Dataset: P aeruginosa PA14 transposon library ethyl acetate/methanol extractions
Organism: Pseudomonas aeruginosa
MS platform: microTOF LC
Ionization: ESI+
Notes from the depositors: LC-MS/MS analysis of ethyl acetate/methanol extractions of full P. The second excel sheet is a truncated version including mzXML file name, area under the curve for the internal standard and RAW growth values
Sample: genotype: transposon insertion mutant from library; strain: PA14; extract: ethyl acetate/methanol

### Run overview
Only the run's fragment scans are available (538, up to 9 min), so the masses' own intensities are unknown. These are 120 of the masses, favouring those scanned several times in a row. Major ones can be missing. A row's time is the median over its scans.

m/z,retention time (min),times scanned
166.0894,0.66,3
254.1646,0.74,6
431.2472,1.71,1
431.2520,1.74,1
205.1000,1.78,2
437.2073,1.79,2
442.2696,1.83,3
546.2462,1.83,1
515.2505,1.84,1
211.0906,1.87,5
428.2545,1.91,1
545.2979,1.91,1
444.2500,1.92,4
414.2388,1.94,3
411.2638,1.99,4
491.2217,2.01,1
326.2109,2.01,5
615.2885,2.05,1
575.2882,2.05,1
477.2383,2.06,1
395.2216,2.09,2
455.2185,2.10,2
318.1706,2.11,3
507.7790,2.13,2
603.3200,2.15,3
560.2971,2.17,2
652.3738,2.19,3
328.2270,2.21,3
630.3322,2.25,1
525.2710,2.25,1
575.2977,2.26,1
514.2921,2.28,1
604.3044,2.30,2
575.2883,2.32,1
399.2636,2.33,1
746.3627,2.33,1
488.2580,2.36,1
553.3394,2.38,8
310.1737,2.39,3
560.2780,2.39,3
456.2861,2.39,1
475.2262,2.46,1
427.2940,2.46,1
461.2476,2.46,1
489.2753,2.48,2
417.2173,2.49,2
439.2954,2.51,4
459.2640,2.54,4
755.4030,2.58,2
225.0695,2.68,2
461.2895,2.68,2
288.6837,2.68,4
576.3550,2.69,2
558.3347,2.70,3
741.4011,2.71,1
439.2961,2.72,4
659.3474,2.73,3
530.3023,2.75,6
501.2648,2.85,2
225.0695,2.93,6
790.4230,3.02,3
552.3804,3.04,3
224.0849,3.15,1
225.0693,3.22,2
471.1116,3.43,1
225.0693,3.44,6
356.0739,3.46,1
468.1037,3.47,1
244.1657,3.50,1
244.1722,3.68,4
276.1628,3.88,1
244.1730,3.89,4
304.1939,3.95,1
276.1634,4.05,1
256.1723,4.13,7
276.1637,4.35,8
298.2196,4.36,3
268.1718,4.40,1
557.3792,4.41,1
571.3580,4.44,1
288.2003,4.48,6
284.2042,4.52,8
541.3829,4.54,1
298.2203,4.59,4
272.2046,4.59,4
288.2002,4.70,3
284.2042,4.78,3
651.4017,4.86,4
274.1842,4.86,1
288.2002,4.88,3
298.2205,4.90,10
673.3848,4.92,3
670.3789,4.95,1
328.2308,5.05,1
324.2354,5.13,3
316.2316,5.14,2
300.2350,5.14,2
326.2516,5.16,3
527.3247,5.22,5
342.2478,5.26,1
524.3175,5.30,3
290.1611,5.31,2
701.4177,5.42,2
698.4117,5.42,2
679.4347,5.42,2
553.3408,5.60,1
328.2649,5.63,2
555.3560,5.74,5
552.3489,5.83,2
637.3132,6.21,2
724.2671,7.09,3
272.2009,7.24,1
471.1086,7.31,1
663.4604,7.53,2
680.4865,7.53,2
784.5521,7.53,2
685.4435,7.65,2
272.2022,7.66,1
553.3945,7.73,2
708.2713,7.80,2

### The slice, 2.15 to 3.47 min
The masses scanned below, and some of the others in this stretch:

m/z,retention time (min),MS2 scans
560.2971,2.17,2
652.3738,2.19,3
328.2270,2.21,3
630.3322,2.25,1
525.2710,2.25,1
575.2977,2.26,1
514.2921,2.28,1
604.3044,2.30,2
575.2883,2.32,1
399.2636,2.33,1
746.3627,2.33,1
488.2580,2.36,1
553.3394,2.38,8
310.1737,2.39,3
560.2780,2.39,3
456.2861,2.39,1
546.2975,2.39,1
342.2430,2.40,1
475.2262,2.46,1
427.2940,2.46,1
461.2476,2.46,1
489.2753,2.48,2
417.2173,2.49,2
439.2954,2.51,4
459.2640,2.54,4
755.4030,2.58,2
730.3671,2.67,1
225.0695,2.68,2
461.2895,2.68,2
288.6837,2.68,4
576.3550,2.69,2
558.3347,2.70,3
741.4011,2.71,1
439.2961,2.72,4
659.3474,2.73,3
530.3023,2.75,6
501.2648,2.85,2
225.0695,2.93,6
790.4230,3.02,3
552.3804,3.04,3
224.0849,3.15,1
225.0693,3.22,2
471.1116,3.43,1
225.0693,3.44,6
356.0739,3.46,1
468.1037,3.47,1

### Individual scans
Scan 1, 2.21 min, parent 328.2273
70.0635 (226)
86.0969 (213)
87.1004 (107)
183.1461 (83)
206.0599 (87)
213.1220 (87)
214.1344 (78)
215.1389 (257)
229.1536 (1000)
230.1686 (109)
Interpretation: C16H30N3O4+; most likely C16H29N3O4 as [M+H]+. No structure assigned. A better scan would help confirm this.
Ranked candidates for C16H29N3O4 [M+H]+:
Ile-Pro-Val, CCC(C)C(N)C(=O)N1CCCC1C(=O)NC(C(=O)O)C(C)C 17%
CCC(C)C(NC(=O)C1CCCN1C(=O)C(N)C(C)C)C(=O)O 7%
Leu-Pro-Val, CC(C)CC(N)C(=O)N1CCCC1C(=O)NC(C(=O)O)C(C)C 5%
other 71%
Peak formulas, by exact mass:
229.1536 = C11H21N2O3+ (loss of C5H9NO)
215.1389 = C10H19N2O3+
214.1344 = C13H16N3+
213.1220 = C10H17N2O3+
86.0969 = C5H12N+
70.0635 = C4H8N+

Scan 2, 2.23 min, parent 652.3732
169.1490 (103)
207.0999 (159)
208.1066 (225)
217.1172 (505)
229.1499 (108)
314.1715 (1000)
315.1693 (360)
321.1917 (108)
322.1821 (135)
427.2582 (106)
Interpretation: C30H50N7O9+; most likely C30H49N7O9 as [M+H]+. No structure assigned. A better scan would help confirm this.
Ranked candidates for C30H49N7O9 [M+H]+:
CC(C)CC(NC(=O)C1CCCN1C(=O)C(N)CCC(N)=O)C(=O)N1CCCC1C(=O)N1CCCC1C(=O)NC(C(=O)O)C(C)O (in silico) 11%
other 89%

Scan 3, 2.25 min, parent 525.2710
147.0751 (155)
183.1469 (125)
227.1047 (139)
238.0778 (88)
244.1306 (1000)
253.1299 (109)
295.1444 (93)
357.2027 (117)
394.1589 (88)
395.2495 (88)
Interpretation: C23H37N6O8+; most likely C23H36N6O8 as [M+H]+. No structure assigned. A better scan would help confirm this.
Peak formulas, by exact mass:
394.1589 = C18H24N3O7+
238.0778 = C5H12N5O6+

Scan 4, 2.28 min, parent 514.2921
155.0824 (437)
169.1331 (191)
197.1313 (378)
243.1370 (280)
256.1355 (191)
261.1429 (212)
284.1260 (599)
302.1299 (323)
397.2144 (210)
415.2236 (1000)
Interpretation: C23H40N5O8+; most likely C23H39N5O8 as [M+H]+. No structure assigned. A better scan would help confirm this.
Peak formulas, by exact mass:
302.1299 = C7H20N5O8+
284.1260 = C12H18N3O5+
261.1429 = C11H21N2O5+
256.1355 = C16H18NO2+
243.1370 = C16H19O2+
197.1313 = C15H17+
169.1331 = C9H17N2O+
155.0824 = C7H11N2O2+

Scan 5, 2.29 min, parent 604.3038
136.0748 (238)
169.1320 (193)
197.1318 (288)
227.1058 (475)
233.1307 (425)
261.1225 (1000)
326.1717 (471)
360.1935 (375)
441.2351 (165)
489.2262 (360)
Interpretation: Likely beta-casochemotide-1, CC(C)C(NC(=O)C1CCCN1C(=O)C(N)Cc1ccc(O)cc1)C(=O)NC(CCC(=O)O)C(=O)N1CCCC1C(=O)O or a close isomer (C29H41N5O9, [M+H]+).
Peak formulas, by exact mass:
489.2262 = C25H33N2O8+
261.1225 = C14H17N2O3+
227.1058 = C15H15O2+
197.1318 = C15H17+
136.0748 = C8H10NO+

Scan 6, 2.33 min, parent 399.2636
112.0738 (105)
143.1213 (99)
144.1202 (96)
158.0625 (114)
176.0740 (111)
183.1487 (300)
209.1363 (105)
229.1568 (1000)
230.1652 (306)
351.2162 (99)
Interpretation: Ion formula probably C19H35N4O5+. A better scan would help confirm this.
Ranked candidates for C19H34N4O5 [M+H]+:
CCC(C)C(NC(=O)C1CCCN1C(=O)C(NC(=O)C(C)N)C(C)C)C(=O)O 15%
other 85%
Peak formulas, by exact mass:
183.1487 = C10H19N2O+

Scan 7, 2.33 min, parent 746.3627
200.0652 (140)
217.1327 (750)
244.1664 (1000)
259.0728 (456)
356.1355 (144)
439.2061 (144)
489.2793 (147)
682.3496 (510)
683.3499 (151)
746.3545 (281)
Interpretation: C35H52N7O9S+; most likely C35H51N7O9S as [M+H]+. No structure assigned. A better scan would help confirm this.
Ranked candidates for C35H51N7O9S [M+H]+:
CS(=O)CCC(NC(=O)C1CCC(=O)N1)C(=O)N1CCCC1C(=O)NC(Cc1ccccc1)C(=O)N1CCCC1C(=O)NC(CCCCN)C(=O)O (in silico) 14%
other 86%
Peak formulas, by exact mass:
746.3545 = C35H52N7O9S+ (precursor)
244.1664 = C11H22N3O3+
217.1327 = C13H17N2O+

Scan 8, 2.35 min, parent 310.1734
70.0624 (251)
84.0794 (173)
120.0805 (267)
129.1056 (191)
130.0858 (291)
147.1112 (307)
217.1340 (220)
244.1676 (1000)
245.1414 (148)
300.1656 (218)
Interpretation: Ion formula probably C19H21FN3+. A better scan would help confirm this. Much of the strong signal is not assigned to this ion.

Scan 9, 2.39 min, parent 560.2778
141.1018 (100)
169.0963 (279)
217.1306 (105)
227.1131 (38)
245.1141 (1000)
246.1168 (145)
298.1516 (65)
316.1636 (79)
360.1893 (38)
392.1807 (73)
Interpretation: Likely CC(N)C(=O)N1CCCC1C(=O)NC(Cc1ccccc1)C(=O)N1CCCC1C(=O)NC(CCC(=O)O)C(=O)O or a close isomer (C27H37N5O8, [M+H]+).
Peak formulas, by exact mass:
245.1141 = C10H17N2O5+
217.1306 = C8H17N4O3+
169.0963 = C8H13N2O2+
141.1018 = C7H13N2O+

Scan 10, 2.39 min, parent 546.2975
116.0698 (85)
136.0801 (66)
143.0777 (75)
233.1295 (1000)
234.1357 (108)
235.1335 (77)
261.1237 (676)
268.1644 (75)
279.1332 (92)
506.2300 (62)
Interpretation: Tentatively CC(N)C(=O)NC(C(=O)N1CCCC1C(=O)NC(Cc1ccc(O)cc1)C(=O)N1CCCC1C(=O)O)C(C)C or a related isomer (C27H39N5O7, [M+H]+). Likely class: Polypeptides. A better scan would help confirm this.
Peak formulas, by exact mass:
279.1332 = C14H19N2O4+
261.1237 = C14H17N2O3+
233.1295 = C13H17N2O2+
116.0698 = C5H10NO2+

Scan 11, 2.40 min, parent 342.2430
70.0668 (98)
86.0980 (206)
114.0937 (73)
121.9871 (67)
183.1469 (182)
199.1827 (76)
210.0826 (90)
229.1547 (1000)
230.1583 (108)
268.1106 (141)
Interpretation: C17H32N3O4+; most likely C17H31N3O4 as [M+H]+. No structure assigned. A better scan would help confirm this.
Ranked candidates for C17H31N3O4 [M+H]+:
diprotin A, CCC(C)C(N)C(=O)N1CCCC1C(=O)NC(C(=O)O)C(C)CC 18%
CCC(C)C(N)C(=O)N1CCC(C(=O)NC(C(=O)O)C(C)C)CC1 5%
CC(C)CC(N)C(=O)N1CCC(C(=O)NC(C(=O)O)C(C)C)CC1 4%
other 73%
Peak formulas, by exact mass:
229.1547 = C11H21N2O3+
199.1827 = C11H23N2O+
86.0980 = C5H12N+
70.0668 = C4H8N+

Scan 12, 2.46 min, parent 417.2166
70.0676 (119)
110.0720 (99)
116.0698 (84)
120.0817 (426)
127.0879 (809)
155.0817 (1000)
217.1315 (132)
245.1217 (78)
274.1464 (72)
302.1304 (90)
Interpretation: Ion formula probably C21H29N4O5+. A better scan would help confirm this.
Ranked candidates for C21H28N4O5 [M+H]+:
NC(Cc1ccccc1)C(=O)N1CCCC1C(=O)NCC(=O)N1CCCC1C(=O)O 20%
NCC(=O)N1CCCC1C(=O)NC(Cc1ccccc1)C(=O)N1CCCC1C(=O)O (in silico) 4%
other 76%
Peak formulas, by exact mass:
302.1304 = C19H16N3O+
245.1217 = C9H17N4O4+
155.0817 = C7H11N2O2+
127.0879 = C6H11N2O+
120.0817 = C8H10N+
116.0698 = C5H10NO2+
110.0720 = C5H8N3+

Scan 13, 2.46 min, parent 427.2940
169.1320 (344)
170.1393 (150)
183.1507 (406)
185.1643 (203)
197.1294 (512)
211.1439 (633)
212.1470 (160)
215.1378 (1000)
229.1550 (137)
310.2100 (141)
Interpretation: C21H39N4O5+; most likely C21H38N4O5 as [M+H]+. No structure assigned. A better scan would help confirm this.
Ranked candidates for C21H38N4O5 [M+H]+:
CC(C)CC(N)C(=O)NC(C(=O)N1CCCC1C(=O)NC(C(=O)O)C(C)C)C(C)C (in silico) 4%
CC(C)CC(NC(=O)C(N)C(C)C)C(=O)N1CCCC1C(=O)NC(C(=O)O)C(C)C 3%
CCC(C)C(N)C(=O)NC(C(=O)N1CCCC1C(=O)NC(C(=O)O)C(C)C)C(C)C (in silico) 3%
CCC(C)C(NC(=O)C(N)C(C)C)C(=O)N1CCCC1C(=O)NC(C(=O)O)C(C)C (in silico) 3%
other 87%
Peak formulas, by exact mass:
310.2100 = C16H28N3O3+
229.1550 = C11H21N2O3+
215.1378 = C10H19N2O3+
211.1439 = C11H19N2O2+
197.1294 = C10H17N2O2+
185.1643 = C10H21N2O+
183.1507 = C10H19N2O+
169.1320 = C9H17N2O+

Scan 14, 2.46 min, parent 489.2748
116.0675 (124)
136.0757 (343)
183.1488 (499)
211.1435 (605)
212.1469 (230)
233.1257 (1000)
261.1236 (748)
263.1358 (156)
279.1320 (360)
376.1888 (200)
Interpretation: Tentatively CC(C)CC(N)C(=O)N1CCCC1C(=O)NC(Cc1ccc(O)cc1)C(=O)N1CCCC1C(=O)O or a related isomer (C25H36N4O6, [M+H]+). Likely class: Polypeptides.
Ranked candidates for C25H36N4O6 [M+H]+:
CC(C)CC(N)C(=O)N1CCCC1C(=O)NC(Cc1ccc(O)cc1)C(=O)N1CCCC1C(=O)O 34%
CCC(C)C(N)C(=O)N1CCCC1C(=O)NC(Cc1ccc(O)cc1)C(=O)N1CCCC1C(=O)O (in silico) 6%
other 60%
Peak formulas, by exact mass:
261.1236 = C14H17N2O3+
211.1435 = C11H19N2O2+
183.1488 = C10H19N2O+
136.0757 = C8H10NO+

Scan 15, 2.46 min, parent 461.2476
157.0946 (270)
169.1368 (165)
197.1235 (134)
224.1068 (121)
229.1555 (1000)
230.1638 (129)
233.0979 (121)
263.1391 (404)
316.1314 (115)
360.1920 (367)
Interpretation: C20H37N4O6S+; most likely C20H36N4O6S as [M+H]+. No structure assigned. A better scan would help confirm this.
Ranked candidates for C20H36N4O6S [M+H]+:
CCC(C)C(NC(=O)C1CCCN1C(=O)C(CCSC)NC(=O)C(N)C(C)O)C(=O)O (in silico) 8%
CSCCC(NC(=O)C(N)C(C)O)C(=O)N1CCCC1C(=O)NC(CC(C)C)C(=O)O (in silico) 4%
other 88%
Peak formulas, by exact mass:
316.1314 = C13H22N3O4S+
263.1391 = C14H19N2O3+
230.1638 = C14H20N3+
229.1555 = C11H21N2O3+
197.1235 = C5H17N4O4+

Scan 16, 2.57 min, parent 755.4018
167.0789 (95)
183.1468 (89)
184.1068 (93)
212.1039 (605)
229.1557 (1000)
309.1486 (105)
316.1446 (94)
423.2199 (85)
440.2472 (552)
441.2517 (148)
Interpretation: C33H55N8O12+; most likely C33H54N8O12 as [M+H]+. No structure assigned.
Peak formulas, by exact mass:
229.1557 = C11H21N2O3+
212.1039 = C9H14N3O3+

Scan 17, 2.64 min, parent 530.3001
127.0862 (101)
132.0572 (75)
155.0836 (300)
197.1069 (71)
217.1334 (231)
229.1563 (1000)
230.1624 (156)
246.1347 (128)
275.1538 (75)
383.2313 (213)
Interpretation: Tentatively CCC(C)C(NC(=O)C1CCCN1C(=O)CNC(=O)C1CCCN1C(=O)C(N)Cc1ccccc1)C(=O)O or a related isomer (C27H39N5O6, [M+H]+). Likely class: Polypeptides. A better scan would help confirm this.
Ranked candidates for C27H39N5O6 [M+H]+:
CCC(C)C(NC(=O)C1CCCN1C(=O)CNC(=O)C1CCCN1C(=O)C(N)Cc1ccccc1)C(=O)O 33%
CC(C)CC(NC(=O)C1CCCN1C(=O)CNC(=O)C1CCCN1C(=O)C(N)Cc1ccccc1)C(=O)O (in silico) 7%
CCC(C)C(NC(=O)C1CCCN1C(=O)C(Cc1ccccc1)NC(=O)C1CCCN1C(=O)CN)C(=O)O 3%
other 57%
Peak formulas, by exact mass:
275.1538 = C19H19N2+
217.1334 = C13H17N2O+
197.1069 = C13H13N2+
155.0836 = C12H11+
127.0862 = C6H11N2O+

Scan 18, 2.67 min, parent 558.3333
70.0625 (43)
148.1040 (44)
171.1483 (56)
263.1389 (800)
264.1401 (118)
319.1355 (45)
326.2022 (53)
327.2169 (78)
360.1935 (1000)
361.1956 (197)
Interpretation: Likely CC(C)C(N)C(=O)NC(C(=O)N1CCCC1C(=O)N1CCCC1C(=O)NC(Cc1ccccc1)C(=O)O)C(C)C or a close isomer (C29H43N5O6, [M+H]+).
Peak formulas, by exact mass:
360.1935 = C19H26N3O4+
326.2022 = C11H28N5O6+
263.1389 = C14H19N2O3+
171.1483 = C9H19N2O+

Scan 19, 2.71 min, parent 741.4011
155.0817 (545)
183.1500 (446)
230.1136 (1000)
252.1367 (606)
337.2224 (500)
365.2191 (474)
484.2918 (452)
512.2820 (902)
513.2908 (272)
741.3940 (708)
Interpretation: Ion formula probably C36H53N8O9+. A better scan would help confirm this.
Ranked candidates for C36H52N8O9 [M+H]+:
CCC(C)C(NC(=O)C1CCCN1C(=O)CNC(=O)C1CCCN1C(=O)C(N)Cc1ccccc1)C(=O)N1CCCC1C(=O)NC(CC(N)=O)C(=O)O 39%
other 61%
Peak formulas, by exact mass:
741.3940 = C36H53N8O9+ (precursor)
183.1500 = C10H19N2O+
155.0817 = C7H11N2O2+

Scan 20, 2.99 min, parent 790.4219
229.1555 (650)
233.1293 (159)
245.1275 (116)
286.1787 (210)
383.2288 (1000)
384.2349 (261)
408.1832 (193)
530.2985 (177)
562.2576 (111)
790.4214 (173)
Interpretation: Tentatively CCC(C)C(NC(=O)C1CCCN1C(=O)CNC(=O)C1CCCN1C(=O)C(Cc1ccccc1)NC(=O)C1CCCN1C(=O)C(N)Cc1ccc(O)cc1)C(=O)O or a related isomer (C41H55N7O9, [M+H]+).
Peak formulas, by exact mass:
790.4214 = C41H56N7O9+ (precursor)
245.1275 = C14H17N2O2+
233.1293 = C13H17N2O2+
229.1555 = C11H21N2O3+

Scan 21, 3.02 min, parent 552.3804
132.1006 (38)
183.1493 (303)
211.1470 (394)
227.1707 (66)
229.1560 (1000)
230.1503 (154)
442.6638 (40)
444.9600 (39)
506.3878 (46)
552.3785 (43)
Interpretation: Ion formula probably C28H50N5O6+.
Ranked candidates for C28H49N5O6 [M+H]+:
CCC(C)C(N)C(=O)N1CCCC1C(=O)NC(C(=O)N1CCCC1C(=O)NC(C(=O)O)C(C)CC)C(C)CC (in silico) 11%
other 89%
Peak formulas, by exact mass:
552.3785 = C28H50N5O6+ (precursor)
230.1503 = C10H20N3O3+
211.1470 = C16H19+
183.1493 = C10H19N2O+

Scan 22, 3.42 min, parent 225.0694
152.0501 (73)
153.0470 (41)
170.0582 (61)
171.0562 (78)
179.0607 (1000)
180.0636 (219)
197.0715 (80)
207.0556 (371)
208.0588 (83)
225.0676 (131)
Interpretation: phenazine-1-carboxylic acid, O=C(O)c1cccc2nc3ccccc3nc12; C13H8N2O2, [M+H]+. No standard was run. Likely class: Diazanaphthalenes.
Ranked candidates for C13H8N2O2 [M+H]+:
phenazine-1-carboxylic acid, O=C(O)c1cccc2nc3ccccc3nc12 100%
other 0%
Peak formulas, by exact mass:
225.0676 = C13H9N2O2+ (precursor)
207.0556 = C13H7N2O+ (loss of H2O)
197.0715 = C12H9N2O+ (loss of CO)
179.0607 = C12H7N2+ (loss of CH2O2)
171.0562 = C10H7N2O+ (loss of C3H2O)
170.0582 = C11H8NO+ (loss of C2HNO)
152.0501 = C11H6N+ (loss of C2H3NO2)

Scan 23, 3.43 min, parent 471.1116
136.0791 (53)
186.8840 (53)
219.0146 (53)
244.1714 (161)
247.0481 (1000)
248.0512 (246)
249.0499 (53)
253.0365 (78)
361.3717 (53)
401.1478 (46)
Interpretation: Elutes with scan 22, and together they fit one molecule, C13H8N2O2, as [M+H]+ there and [2M+Na]+ here. The ion is then C26H16N4NaO4+.

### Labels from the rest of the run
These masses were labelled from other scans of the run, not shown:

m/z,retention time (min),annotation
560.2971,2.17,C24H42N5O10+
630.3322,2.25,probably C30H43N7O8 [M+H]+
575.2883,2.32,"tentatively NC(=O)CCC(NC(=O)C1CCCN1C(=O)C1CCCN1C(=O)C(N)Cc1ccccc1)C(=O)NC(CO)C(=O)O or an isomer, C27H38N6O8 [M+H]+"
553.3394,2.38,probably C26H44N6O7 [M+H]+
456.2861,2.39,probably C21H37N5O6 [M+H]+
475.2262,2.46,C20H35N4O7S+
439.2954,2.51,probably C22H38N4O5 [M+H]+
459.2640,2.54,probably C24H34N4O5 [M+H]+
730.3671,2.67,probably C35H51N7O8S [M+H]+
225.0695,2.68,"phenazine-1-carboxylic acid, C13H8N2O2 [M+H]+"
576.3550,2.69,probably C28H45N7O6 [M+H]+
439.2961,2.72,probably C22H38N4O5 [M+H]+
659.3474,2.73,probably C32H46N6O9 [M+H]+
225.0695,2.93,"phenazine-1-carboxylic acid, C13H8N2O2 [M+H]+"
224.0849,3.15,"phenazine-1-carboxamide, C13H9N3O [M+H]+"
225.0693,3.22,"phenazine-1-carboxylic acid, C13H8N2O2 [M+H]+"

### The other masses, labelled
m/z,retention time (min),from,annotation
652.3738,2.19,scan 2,probably C30H49N7O9 [M+H]+
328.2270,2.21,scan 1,probably C16H29N3O4 [M+H]+
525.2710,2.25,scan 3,probably C23H36N6O8 [M+H]+
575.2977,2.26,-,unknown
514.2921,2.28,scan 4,probably C23H39N5O8 [M+H]+
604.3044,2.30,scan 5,"likely beta-casochemotide-1 or an isomer, C29H41N5O9 [M+H]+"
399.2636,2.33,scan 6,tentatively C19H35N4O5+
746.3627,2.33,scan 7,probably C35H51N7O9S [M+H]+
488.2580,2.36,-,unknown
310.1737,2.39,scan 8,tentatively C19H21FN3+ (the spectrum may be mixed)
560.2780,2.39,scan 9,"likely CC(N)C(=O)N1CCCC1C(=O)NC(Cc1ccccc1)C(=O)N1CCCC1C(=O)NC(CCC(=O)O)C(=O)O or an isomer, C27H37N5O8 [M+H]+"
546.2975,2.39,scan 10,"tentatively CC(N)C(=O)NC(C(=O)N1CCCC1C(=O)NC(Cc1ccc(O)cc1)C(=O)N1CCCC1C(=O)O)C(C)C or an isomer, C27H39N5O7 [M+H]+"
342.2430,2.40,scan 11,probably C17H31N3O4 [M+H]+
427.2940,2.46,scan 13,probably C21H38N4O5 [M+H]+
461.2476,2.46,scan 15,probably C20H36N4O6S [M+H]+
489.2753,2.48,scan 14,"tentatively CC(C)CC(N)C(=O)N1CCCC1C(=O)NC(Cc1ccc(O)cc1)C(=O)N1CCCC1C(=O)O or an isomer, C25H36N4O6 [M+H]+"
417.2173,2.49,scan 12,tentatively C21H29N4O5+
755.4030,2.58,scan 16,probably C33H54N8O12 [M+H]+
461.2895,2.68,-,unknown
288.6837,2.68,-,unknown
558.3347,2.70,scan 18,"likely CC(C)C(N)C(=O)NC(C(=O)N1CCCC1C(=O)N1CCCC1C(=O)NC(Cc1ccccc1)C(=O)O)C(C)C or an isomer, C29H43N5O6 [M+H]+"
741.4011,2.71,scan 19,tentatively C36H53N8O9+
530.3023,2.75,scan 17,"tentatively CCC(C)C(NC(=O)C1CCCN1C(=O)CNC(=O)C1CCCN1C(=O)C(N)Cc1ccccc1)C(=O)O or an isomer, C27H39N5O6 [M+H]+"
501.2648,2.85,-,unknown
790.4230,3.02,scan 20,"tentatively CCC(C)C(NC(=O)C1CCCN1C(=O)CNC(=O)C1CCCN1C(=O)C(Cc1ccccc1)NC(=O)C1CCCN1C(=O)C(N)Cc1ccc(O)cc1)C(=O)O or an isomer, C41H55N7O9 [M+H]+"
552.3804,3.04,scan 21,tentatively C28H50N5O6+
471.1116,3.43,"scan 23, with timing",probably [2M+Na]+ of the molecule that gives 225.0693 (phenazine-1-carboxylic acid)
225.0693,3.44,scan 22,"phenazine-1-carboxylic acid, C13H8N2O2 [M+H]+"
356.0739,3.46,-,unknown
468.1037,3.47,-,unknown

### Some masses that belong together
- At 3.44 min, 2 masses probably come from one molecule, phenazine-1-carboxylic acid (C13H8N2O2): 225.0693 [M+H]+ and 471.1116 [2M+Na]+.